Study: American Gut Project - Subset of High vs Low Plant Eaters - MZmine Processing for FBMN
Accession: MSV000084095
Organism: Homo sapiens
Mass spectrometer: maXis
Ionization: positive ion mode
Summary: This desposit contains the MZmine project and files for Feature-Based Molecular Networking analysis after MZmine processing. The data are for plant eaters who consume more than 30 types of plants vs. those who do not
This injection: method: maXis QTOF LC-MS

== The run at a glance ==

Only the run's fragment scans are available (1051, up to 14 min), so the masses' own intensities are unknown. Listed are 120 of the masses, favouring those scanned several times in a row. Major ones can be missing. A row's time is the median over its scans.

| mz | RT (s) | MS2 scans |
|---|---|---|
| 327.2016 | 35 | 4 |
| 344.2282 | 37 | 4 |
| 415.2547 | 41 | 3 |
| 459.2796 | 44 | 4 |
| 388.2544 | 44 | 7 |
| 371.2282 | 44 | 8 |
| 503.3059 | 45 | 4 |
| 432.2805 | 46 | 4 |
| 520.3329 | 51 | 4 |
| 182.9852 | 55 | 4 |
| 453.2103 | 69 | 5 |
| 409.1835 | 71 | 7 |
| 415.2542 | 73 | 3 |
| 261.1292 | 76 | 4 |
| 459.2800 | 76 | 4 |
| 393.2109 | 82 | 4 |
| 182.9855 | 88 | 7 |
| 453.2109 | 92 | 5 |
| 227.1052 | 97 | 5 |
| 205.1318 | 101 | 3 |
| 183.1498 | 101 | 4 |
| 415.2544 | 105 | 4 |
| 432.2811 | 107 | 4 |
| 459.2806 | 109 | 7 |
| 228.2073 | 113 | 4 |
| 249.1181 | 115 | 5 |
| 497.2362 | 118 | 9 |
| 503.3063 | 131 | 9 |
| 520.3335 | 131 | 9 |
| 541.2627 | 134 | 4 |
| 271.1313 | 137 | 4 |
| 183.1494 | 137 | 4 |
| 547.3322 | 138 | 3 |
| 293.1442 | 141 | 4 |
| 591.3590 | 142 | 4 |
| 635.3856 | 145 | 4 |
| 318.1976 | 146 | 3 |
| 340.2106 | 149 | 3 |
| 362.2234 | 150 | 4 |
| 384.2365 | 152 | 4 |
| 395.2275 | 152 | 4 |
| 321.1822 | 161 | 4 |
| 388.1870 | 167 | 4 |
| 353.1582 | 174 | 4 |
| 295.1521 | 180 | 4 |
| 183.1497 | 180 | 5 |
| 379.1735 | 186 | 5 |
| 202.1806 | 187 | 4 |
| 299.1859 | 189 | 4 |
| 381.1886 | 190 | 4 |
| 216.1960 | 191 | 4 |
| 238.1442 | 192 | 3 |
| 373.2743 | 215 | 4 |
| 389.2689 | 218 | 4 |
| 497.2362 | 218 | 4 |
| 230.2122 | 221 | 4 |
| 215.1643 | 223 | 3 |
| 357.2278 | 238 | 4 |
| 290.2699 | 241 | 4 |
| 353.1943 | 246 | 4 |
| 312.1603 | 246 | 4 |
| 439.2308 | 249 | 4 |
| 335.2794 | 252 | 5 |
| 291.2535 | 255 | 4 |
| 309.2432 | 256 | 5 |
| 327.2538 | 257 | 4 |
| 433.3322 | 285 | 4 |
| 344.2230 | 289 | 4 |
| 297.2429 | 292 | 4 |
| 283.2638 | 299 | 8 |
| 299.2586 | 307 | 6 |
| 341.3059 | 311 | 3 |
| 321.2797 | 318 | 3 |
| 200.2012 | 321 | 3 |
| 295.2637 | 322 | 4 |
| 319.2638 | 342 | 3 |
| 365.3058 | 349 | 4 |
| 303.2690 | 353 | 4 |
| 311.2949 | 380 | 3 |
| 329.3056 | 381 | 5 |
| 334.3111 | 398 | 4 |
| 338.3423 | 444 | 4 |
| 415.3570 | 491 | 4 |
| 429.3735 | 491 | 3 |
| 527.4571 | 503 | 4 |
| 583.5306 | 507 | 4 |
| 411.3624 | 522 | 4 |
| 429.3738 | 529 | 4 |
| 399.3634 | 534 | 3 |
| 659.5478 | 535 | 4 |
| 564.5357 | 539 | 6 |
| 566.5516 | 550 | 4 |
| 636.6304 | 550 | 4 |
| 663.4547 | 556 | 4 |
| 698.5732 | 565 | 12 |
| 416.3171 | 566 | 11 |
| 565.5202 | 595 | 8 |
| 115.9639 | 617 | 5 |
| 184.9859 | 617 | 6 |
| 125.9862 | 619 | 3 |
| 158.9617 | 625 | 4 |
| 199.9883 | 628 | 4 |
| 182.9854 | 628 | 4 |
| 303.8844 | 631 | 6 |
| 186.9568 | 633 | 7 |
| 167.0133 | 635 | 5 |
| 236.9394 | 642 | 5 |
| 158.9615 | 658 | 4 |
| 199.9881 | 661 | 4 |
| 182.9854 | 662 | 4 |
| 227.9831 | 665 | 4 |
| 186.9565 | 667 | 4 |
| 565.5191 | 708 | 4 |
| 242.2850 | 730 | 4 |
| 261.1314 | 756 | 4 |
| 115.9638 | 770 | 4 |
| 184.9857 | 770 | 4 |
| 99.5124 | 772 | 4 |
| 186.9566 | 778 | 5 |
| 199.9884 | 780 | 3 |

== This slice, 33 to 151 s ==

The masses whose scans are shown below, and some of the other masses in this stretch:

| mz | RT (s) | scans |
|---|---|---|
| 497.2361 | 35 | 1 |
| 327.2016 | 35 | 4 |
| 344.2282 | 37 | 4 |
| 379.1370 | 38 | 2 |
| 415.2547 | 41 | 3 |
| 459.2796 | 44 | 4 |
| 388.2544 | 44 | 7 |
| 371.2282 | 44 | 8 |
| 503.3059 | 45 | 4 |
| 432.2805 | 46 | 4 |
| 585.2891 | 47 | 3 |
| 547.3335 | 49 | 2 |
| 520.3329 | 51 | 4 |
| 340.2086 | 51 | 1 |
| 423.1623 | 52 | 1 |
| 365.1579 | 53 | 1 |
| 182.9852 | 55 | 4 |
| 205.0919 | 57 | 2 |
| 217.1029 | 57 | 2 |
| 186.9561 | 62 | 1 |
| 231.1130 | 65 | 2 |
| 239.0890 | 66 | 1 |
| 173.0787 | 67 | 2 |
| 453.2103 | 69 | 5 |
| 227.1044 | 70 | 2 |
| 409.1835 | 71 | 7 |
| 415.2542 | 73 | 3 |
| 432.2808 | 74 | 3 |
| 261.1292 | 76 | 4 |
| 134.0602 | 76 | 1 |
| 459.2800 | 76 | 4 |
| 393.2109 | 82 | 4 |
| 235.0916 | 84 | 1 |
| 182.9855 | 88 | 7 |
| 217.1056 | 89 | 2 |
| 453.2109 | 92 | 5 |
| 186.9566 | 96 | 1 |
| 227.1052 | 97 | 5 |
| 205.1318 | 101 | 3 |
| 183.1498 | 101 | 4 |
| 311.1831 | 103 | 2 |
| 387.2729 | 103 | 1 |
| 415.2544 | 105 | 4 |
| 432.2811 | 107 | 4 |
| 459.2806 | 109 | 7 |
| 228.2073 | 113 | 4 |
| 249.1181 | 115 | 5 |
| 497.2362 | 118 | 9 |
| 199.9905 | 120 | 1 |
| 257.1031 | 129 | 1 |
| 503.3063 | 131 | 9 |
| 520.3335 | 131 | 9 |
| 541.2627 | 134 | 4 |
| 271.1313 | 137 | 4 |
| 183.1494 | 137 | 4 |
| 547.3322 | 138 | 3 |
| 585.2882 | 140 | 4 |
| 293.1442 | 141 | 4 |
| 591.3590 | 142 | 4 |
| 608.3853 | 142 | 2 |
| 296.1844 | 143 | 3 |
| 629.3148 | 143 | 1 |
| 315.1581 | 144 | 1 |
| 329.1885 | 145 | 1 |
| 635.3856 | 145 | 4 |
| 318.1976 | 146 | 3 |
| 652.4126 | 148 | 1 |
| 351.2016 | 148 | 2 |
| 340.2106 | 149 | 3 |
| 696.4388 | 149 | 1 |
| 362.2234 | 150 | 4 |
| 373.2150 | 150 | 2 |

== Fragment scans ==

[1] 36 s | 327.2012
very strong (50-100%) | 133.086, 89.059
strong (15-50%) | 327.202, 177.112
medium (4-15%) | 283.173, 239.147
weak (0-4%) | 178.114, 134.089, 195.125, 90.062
Ion formula C14H31O8+; adduct and structure open.

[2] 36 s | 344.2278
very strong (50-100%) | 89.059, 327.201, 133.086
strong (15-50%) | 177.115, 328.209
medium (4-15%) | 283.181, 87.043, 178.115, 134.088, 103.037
Ion formula C14H34NO8+; adduct and structure open.

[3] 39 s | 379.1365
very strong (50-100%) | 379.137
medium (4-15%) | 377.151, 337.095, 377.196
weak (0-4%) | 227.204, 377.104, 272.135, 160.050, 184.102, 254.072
No formula scored well. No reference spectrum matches.

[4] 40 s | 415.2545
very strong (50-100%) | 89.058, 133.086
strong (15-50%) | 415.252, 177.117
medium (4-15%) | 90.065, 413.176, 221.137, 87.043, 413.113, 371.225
Ion formula C18H39O10+; adduct and structure open. This scan alone may not settle the call.

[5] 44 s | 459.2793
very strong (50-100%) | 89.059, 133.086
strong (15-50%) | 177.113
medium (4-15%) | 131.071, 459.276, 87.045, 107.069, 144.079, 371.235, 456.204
Ion formula C20H43O11+; adduct and structure open.

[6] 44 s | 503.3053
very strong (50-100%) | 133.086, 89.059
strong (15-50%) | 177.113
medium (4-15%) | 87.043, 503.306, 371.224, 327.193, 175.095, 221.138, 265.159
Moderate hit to undecaethylene glycol, OCCOCCOCCOCCOCCOCCOCCOCCOCCOCCOCCO; C22H46O12 as [M+H]+. The formula is firmer than the structure.

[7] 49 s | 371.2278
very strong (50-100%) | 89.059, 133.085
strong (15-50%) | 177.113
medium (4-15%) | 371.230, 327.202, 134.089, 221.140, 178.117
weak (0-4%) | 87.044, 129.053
Ion formula C16H35O9+; adduct and structure open.

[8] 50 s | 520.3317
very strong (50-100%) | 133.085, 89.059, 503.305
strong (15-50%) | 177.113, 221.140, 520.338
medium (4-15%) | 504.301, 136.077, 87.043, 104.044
Ion formula C22H50NO12+; adduct and structure open. Likely class: Organooxygen compounds.

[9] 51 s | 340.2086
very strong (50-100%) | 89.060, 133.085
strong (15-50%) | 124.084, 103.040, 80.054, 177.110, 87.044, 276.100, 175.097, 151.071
Small ions: 89.060 C4H9O2+, 87.044 C4H7O2+. Possible markers: 89.060 (polyethylene glycol unit). No formula scored well. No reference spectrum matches.

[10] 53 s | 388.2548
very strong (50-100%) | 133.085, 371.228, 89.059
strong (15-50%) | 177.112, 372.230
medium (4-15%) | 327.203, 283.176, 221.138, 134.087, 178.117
Best structure, with high confidence: Octaethylene glycol, OCCOCCOCCOCCOCCOCCOCCOCCO (C16H34O9, [M+NH4]+).
Ranked candidates for C16H34O9 [M+NH4]+: 0.91 Octaethylene glycol, OCCOCCOCCOCCOCCOCCOCCOCCO; 0.09 something else

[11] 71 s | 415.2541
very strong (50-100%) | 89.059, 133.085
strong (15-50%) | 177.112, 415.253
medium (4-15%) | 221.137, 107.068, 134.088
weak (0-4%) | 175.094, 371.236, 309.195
Neutral formula C18H38O10 ([M+H]+); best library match Nonaethylene glycol, SMILES OCCOCCOCCOCCOCCOCCOCCOCCOCCO.

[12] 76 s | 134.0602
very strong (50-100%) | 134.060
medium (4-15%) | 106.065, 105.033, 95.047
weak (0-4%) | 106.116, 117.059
Likely formula C8H7NO ([M+H]+, ion C8H8NO+).
Ranked candidates for C8H7NO [M+H]+: 0.48 2-Oxindole, O=C1Cc2ccccc2N1; 0.08 Isoindolin-1-one, OC1=NCc2ccccc21; 0.06 indolin-3-one, O=C1CNc2ccccc21; 0.38 something else

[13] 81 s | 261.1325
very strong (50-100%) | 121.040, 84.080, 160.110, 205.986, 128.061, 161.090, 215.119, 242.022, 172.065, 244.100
Small ions: 84.080 C5H10N+. Possible markers: 84.080 (lysine or pipecolate immonium). No formula scored well. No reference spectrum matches.

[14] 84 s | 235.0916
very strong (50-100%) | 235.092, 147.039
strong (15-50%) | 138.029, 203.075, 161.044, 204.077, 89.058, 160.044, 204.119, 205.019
Small ions: 138.029 C5H4N3O2+. No formula scored well. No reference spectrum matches.

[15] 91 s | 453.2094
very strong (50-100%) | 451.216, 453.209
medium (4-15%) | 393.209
Ion formula probably C18H38KO10+. This ion alone may not settle the call.

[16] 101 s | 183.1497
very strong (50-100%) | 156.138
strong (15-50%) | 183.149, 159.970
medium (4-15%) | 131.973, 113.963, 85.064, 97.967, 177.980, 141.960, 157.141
Likely formula C10H18N2O ([M+H]+, ion C10H19N2O+).

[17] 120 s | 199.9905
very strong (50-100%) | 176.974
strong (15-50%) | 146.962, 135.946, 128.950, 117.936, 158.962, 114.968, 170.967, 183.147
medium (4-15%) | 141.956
Reads as inorganic or metal-containing ion.

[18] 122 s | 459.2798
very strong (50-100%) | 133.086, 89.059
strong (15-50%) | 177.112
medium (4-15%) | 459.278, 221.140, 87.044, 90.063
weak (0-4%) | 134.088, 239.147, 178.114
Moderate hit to decaethylene glycol, O(CCO)CCOCCOCCOCCOCCOCCOCCOCCOCCO; C20H42O11 as [M+H]+. The formula is firmer than the structure.

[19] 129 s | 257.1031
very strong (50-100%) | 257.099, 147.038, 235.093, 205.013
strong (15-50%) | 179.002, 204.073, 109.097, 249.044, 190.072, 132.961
No formula scored well. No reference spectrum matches.

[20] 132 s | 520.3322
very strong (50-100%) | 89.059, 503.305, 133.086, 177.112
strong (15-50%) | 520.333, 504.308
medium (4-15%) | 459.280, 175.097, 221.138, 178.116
Level 3: C22H46O12 | [M+NH4]+ | undecaethylene glycol or isomer | C(COCCOCCOCCOCCOCCOCCOCCOCCO)OCCOCCO

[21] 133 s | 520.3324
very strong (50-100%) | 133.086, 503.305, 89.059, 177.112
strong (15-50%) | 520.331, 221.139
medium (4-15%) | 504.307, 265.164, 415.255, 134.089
C22H46O12, [M+NH4]+: undecaethylene glycol or an isomer (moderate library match). OCCOCCOCCOCCOCCOCCOCCOCCOCCOCCOCCO

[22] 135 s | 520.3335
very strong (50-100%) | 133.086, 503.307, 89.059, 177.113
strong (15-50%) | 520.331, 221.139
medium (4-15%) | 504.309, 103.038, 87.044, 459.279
Formula C22H46O12, ion [M+NH4]+. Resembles undecaethylene glycol (OCCOCCOCCOCCOCCOCCOCCOCCOCCOCCOCCO) but not peak for peak; possibly an isomer.

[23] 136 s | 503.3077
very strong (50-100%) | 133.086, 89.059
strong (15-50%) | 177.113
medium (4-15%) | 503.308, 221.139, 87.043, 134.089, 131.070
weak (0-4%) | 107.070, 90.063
Elutes with scan 20, and together they fit one molecule, C22H46O12, as [M+NH4]+ there and [M+H]+ here. [M+H]+, C22H46O12, OCCOCCOCCOCCOCCOCCOCCOCCOCCOCCOCCO, undecaethylene glycol [level 2]

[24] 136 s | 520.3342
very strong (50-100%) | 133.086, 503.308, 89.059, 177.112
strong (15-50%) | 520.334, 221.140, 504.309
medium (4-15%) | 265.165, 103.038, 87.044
Appears at about the same time as scan 23, and the two masses fit one molecule, C22H46O12, as [M+H]+ there and [M+NH4]+ here. Tentative: undecaethylene glycol (C22H46O12, [M+NH4]+), OCCOCCOCCOCCOCCOCCOCCOCCOCCOCCOCCO, or a close isomer.

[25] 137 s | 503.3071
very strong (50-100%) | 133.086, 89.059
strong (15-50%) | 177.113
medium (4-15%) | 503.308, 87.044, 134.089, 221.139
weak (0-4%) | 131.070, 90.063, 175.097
Comes out with scan 20, and together they fit one molecule, C22H46O12, as [M+NH4]+ there and [M+H]+ here. [M+H]+ of undecaethylene glycol (C22H46O12); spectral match. OCCOCCOCCOCCOCCOCCOCCOCCOCCOCCOCCO

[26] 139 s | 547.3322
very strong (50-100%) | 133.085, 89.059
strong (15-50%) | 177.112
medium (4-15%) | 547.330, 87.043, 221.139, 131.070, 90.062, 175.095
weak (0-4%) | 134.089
[M+H]+ of C24H50O13, probably dodecaethylene glycol, OCCOCCOCCOCCOCCOCCOCCOCCOCCOCCOCCOCCO.
Ranked candidates for C24H50O13 [M+H]+: 0.71 dodecaethylene glycol, OCCOCCOCCOCCOCCOCCOCCOCCOCCOCCOCCOCCO; 0.29 something else

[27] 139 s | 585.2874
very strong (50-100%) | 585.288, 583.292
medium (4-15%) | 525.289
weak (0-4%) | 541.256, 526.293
Comes out with scan 26, and together they fit one molecule, C24H50O13, as [M+H]+ there and [M+K]+ here. So this ion is probably C24H50KO13+.

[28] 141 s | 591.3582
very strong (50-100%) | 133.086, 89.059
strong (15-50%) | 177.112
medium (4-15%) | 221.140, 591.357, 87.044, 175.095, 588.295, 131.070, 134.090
HO-PEG13-OH, C26H54O14, [M+H]+, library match (level 2). SMILES OCCOCCOCCOCCOCCOCCOCCOCCOCCOCCOCCOCCOCCO

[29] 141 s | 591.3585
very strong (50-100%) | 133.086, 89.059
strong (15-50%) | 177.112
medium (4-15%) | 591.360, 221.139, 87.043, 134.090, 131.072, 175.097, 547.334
HO-PEG13-OH, C26H54O14, [M+H]+, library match (level 2). SMILES OCCOCCOCCOCCOCCOCCOCCOCCOCCOCCOCCOCCOCCO

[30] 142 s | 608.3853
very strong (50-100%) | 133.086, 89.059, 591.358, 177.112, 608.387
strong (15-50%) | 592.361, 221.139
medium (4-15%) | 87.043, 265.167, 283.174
Appears at about the same time as scan 28, and the two masses fit one molecule, C26H54O14, as [M+H]+ there and [M+NH4]+ here. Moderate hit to HO-PEG13-OH, OCCOCCOCCOCCOCCOCCOCCOCCOCCOCCOCCOCCOCCO; C26H54O14 as [M+NH4]+. The formula is firmer than the structure.

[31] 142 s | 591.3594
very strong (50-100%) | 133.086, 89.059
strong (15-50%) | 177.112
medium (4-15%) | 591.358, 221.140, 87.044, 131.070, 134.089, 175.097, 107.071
[M+H]+, C26H54O14, OCCOCCOCCOCCOCCOCCOCCOCCOCCOCCOCCOCCOCCO, HO-PEG13-OH [level 2]

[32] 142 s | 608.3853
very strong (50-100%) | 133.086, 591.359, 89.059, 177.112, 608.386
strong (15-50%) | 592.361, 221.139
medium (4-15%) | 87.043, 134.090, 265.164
Appears at about the same time as scan 28, and the two masses fit one molecule, C26H54O14, as [M+H]+ there and [M+NH4]+ here. Formula C26H54O14, ion [M+NH4]+. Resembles HO-PEG13-OH (OCCOCCOCCOCCOCCOCCOCCOCCOCCOCCOCCOCCOCCO) but not peak for peak; possibly an isomer.

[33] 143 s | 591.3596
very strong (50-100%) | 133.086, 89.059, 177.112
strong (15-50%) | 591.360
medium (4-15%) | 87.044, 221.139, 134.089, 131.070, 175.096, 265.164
[M+H]+, C26H54O14, OCCOCCOCCOCCOCCOCCOCCOCCOCCOCCOCCOCCOCCO, HO-PEG13-OH [level 2]

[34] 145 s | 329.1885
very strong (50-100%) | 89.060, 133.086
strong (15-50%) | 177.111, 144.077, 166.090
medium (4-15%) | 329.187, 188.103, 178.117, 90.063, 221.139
Small ions: 89.060 C4H9O2+. Possible markers: 89.060 (polyethylene glycol unit). No formula scored well. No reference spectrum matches.

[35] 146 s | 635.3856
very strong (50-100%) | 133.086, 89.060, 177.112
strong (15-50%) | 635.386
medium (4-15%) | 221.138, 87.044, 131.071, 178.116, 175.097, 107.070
[M+H]+ of C28H58O15, probably HO-PEG14-OH, OCCOCCOCCOCCOCCOCCOCCOCCOCCOCCOCCOCCOCCOCCO.
Ranked candidates for C28H58O15 [M+H]+: 0.81 HO-PEG14-OH, OCCOCCOCCOCCOCCOCCOCCOCCOCCOCCOCCOCCOCCOCCO; 0.19 something else

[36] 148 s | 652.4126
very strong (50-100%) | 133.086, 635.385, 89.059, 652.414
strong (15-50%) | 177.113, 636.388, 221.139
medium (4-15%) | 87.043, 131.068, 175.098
Appears at about the same time as scan 35, and together they fit one molecule, C28H58O15, as [M+H]+ there and [M+NH4]+ here. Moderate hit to HO-PEG14-OH, OCCOCCOCCOCCOCCOCCOCCOCCOCCOCCOCCOCCOCCOCCO; C28H58O15 as [M+NH4]+. The formula is firmer than the structure.

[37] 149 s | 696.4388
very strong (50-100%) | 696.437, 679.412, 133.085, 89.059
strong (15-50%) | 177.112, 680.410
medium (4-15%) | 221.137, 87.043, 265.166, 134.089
Ion formula C30H66NO16+; adduct and structure open. Likely class: Organooxygen compounds.

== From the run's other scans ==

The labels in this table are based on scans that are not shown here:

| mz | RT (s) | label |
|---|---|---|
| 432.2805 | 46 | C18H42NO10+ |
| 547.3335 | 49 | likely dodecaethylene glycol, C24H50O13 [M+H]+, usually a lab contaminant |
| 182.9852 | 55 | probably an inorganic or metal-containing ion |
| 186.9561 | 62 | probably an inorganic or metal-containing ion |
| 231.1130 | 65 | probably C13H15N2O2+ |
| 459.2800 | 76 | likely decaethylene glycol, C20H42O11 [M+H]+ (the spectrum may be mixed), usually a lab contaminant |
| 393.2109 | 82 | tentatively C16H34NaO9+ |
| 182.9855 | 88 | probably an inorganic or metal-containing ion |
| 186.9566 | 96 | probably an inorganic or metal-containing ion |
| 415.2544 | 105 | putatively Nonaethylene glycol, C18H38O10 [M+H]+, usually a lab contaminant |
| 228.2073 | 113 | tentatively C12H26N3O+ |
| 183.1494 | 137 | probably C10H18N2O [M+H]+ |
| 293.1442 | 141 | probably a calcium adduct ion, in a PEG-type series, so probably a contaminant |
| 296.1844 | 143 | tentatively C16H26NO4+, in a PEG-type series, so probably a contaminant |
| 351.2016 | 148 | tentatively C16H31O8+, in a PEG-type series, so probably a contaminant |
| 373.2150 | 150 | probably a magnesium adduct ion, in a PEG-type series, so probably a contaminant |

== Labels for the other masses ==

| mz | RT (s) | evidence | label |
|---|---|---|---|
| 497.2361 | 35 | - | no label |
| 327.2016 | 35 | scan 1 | C14H31O8+, in a PEG-type series, so probably a contaminant |
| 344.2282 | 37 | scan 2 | C14H34NO8+ |
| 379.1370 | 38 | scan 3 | no label |
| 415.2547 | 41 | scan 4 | probably C18H39O10+, in a PEG-type series, so probably a contaminant |
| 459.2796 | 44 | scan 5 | C20H43O11+, in a PEG-type series, so probably a contaminant |
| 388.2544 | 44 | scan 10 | Octaethylene glycol, C16H34O9 [M+NH4]+, usually a lab contaminant |
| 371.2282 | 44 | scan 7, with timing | probably [M+H]+ of the molecule that gives 388.2544 (Octaethylene glycol), usually a lab contaminant |
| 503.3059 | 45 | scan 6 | tentatively undecaethylene glycol or an isomer, C22H46O12 [M+H]+, usually a lab contaminant |
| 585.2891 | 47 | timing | probably [M+K]+ of the molecule that gives 547.3335 (likely dodecaethylene glycol), usually a lab contaminant |
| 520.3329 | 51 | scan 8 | C22H50NO12+ |
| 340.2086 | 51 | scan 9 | no label |
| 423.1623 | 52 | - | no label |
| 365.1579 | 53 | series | likely a PEG-type polymer or detergent, in a series 44.026 Da apart in neutral mass |
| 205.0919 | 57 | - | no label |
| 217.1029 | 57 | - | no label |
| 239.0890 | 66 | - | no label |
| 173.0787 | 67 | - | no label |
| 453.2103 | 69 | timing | probably [M+K]+ of the molecule that gives 415.2542 (putatively Nonaethylene glycol), usually a lab contaminant |
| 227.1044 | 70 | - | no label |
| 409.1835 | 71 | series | likely a PEG-type polymer or detergent, in a series 44.026 Da apart in neutral mass |
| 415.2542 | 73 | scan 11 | putatively Nonaethylene glycol, C18H38O10 [M+H]+, usually a lab contaminant |
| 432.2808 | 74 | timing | probably [M+NH4]+ of the molecule that gives 415.2542 (putatively Nonaethylene glycol), usually a lab contaminant |
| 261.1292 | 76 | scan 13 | no label |
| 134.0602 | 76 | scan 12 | probably C8H7NO [M+H]+ |
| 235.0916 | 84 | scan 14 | no label |
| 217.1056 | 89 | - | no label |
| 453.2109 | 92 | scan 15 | tentatively C18H38KO10+, in a PEG-type series, so probably a contaminant |
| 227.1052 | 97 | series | likely a PEG-type polymer or detergent, in a series 44.026 Da apart in neutral mass |
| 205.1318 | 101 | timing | probably [M+Na]+ of the molecule that gives 183.1498 (C10H18N2O) |
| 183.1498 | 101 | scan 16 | probably C10H18N2O [M+H]+ |
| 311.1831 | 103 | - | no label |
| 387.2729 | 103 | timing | probably [2M+Na]+ of the molecule that gives 183.1498 (C10H18N2O) |
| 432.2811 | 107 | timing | probably [M+NH4]+ of the molecule that gives 415.2544 (putatively Nonaethylene glycol), usually a lab contaminant |
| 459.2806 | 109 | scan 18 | tentatively decaethylene glycol or an isomer, C20H42O11 [M+H]+, usually a lab contaminant |
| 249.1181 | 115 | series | likely a PEG-type polymer or detergent, in a series 44.026 Da apart in neutral mass |
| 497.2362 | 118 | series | likely a PEG-type polymer or detergent, in a series 44.026 Da apart in neutral mass |
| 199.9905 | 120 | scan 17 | probably an inorganic or metal-containing ion |
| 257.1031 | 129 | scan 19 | no label |
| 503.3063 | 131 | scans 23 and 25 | putatively undecaethylene glycol, C22H46O12 [M+H]+, usually a lab contaminant |
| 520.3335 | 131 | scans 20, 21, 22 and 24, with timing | probably [M+NH4]+ of the molecule that gives 503.3063 (putatively undecaethylene glycol), usually a lab contaminant |
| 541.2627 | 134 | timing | probably [M+K]+ of the molecule that gives 503.3063 (putatively undecaethylene glycol), usually a lab contaminant |
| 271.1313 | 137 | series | likely a PEG-type polymer or detergent, in a series 44.026 Da apart in neutral mass |
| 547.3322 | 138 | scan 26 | likely dodecaethylene glycol, C24H50O13 [M+H]+, usually a lab contaminant |
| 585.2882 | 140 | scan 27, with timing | probably [M+K]+ of the molecule that gives 547.3322 (likely dodecaethylene glycol), usually a lab contaminant |
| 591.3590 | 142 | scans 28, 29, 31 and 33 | putatively HO-PEG13-OH, C26H54O14 [M+H]+, usually a lab contaminant |
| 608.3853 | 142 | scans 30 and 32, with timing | probably [M+NH4]+ of the molecule that gives 591.3590 (putatively HO-PEG13-OH), usually a lab contaminant |
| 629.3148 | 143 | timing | probably [M+K]+ of the molecule that gives 591.3590 (putatively HO-PEG13-OH), usually a lab contaminant |
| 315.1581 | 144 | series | likely a PEG-type polymer or detergent, in a series 44.026 Da apart in neutral mass |
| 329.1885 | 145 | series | likely a PEG-type polymer or detergent, in a series 44.026 Da apart in neutral mass |
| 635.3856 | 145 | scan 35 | likely HO-PEG14-OH, C28H58O15 [M+H]+, usually a lab contaminant |
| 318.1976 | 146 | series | likely a PEG-type polymer or detergent, in a series 44.026 Da apart in neutral mass |
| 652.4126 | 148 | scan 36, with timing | probably [M+NH4]+ of the molecule that gives 635.3856 (likely HO-PEG14-OH), usually a lab contaminant |
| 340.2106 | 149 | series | likely a PEG-type polymer or detergent, in a series 44.026 Da apart in neutral mass |
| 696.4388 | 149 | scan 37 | C30H66NO16+ |
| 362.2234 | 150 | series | likely a PEG-type polymer or detergent, in a series 44.026 Da apart in neutral mass |

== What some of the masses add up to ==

- At 44 s, 2 masses probably come from one molecule, Octaethylene glycol (C16H34O9), usually a lab contaminant: 388.2544 [M+NH4]+ and 371.2282 [M+H]+.
- At 49 s, 2 masses probably come from one molecule, likely dodecaethylene glycol (C24H50O13), usually a lab contaminant: 547.3335 [M+H]+ and 585.2891 [M+K]+.
- At 73 s, 3 masses probably come from one molecule, putatively Nonaethylene glycol (C18H38O10), usually a lab contaminant: 415.2542 [M+H]+, 432.2808 [M+NH4]+ and 453.2103 [M+K]+.
- At 101 s, 3 masses probably come from one molecule, C10H18N2O: 183.1498 [M+H]+, 205.1318 [M+Na]+ and 387.2729 [2M+Na]+.
- At 105 s, 2 masses probably come from one molecule, putatively Nonaethylene glycol (C18H38O10), usually a lab contaminant: 415.2544 [M+H]+ and 432.2811 [M+NH4]+.
- At 131 s, 3 masses probably come from one molecule, putatively undecaethylene glycol (C22H46O12), usually a lab contaminant: 503.3063 [M+H]+, 520.3335 [M+NH4]+ and 541.2627 [M+K]+.
- At 138 s, 2 masses probably come from one molecule, likely dodecaethylene glycol (C24H50O13), usually a lab contaminant: 547.3322 [M+H]+ and 585.2882 [M+K]+.
- At 142 s, 3 masses probably come from one molecule, putatively HO-PEG13-OH (C26H54O14), usually a lab contaminant: 591.3590 [M+H]+, 608.3853 [M+NH4]+ and 629.3148 [M+K]+.
- At 145 s, 2 masses probably come from one molecule, likely HO-PEG14-OH (C28H58O15), usually a lab contaminant: 635.3856 [M+H]+ and 652.4126 [M+NH4]+.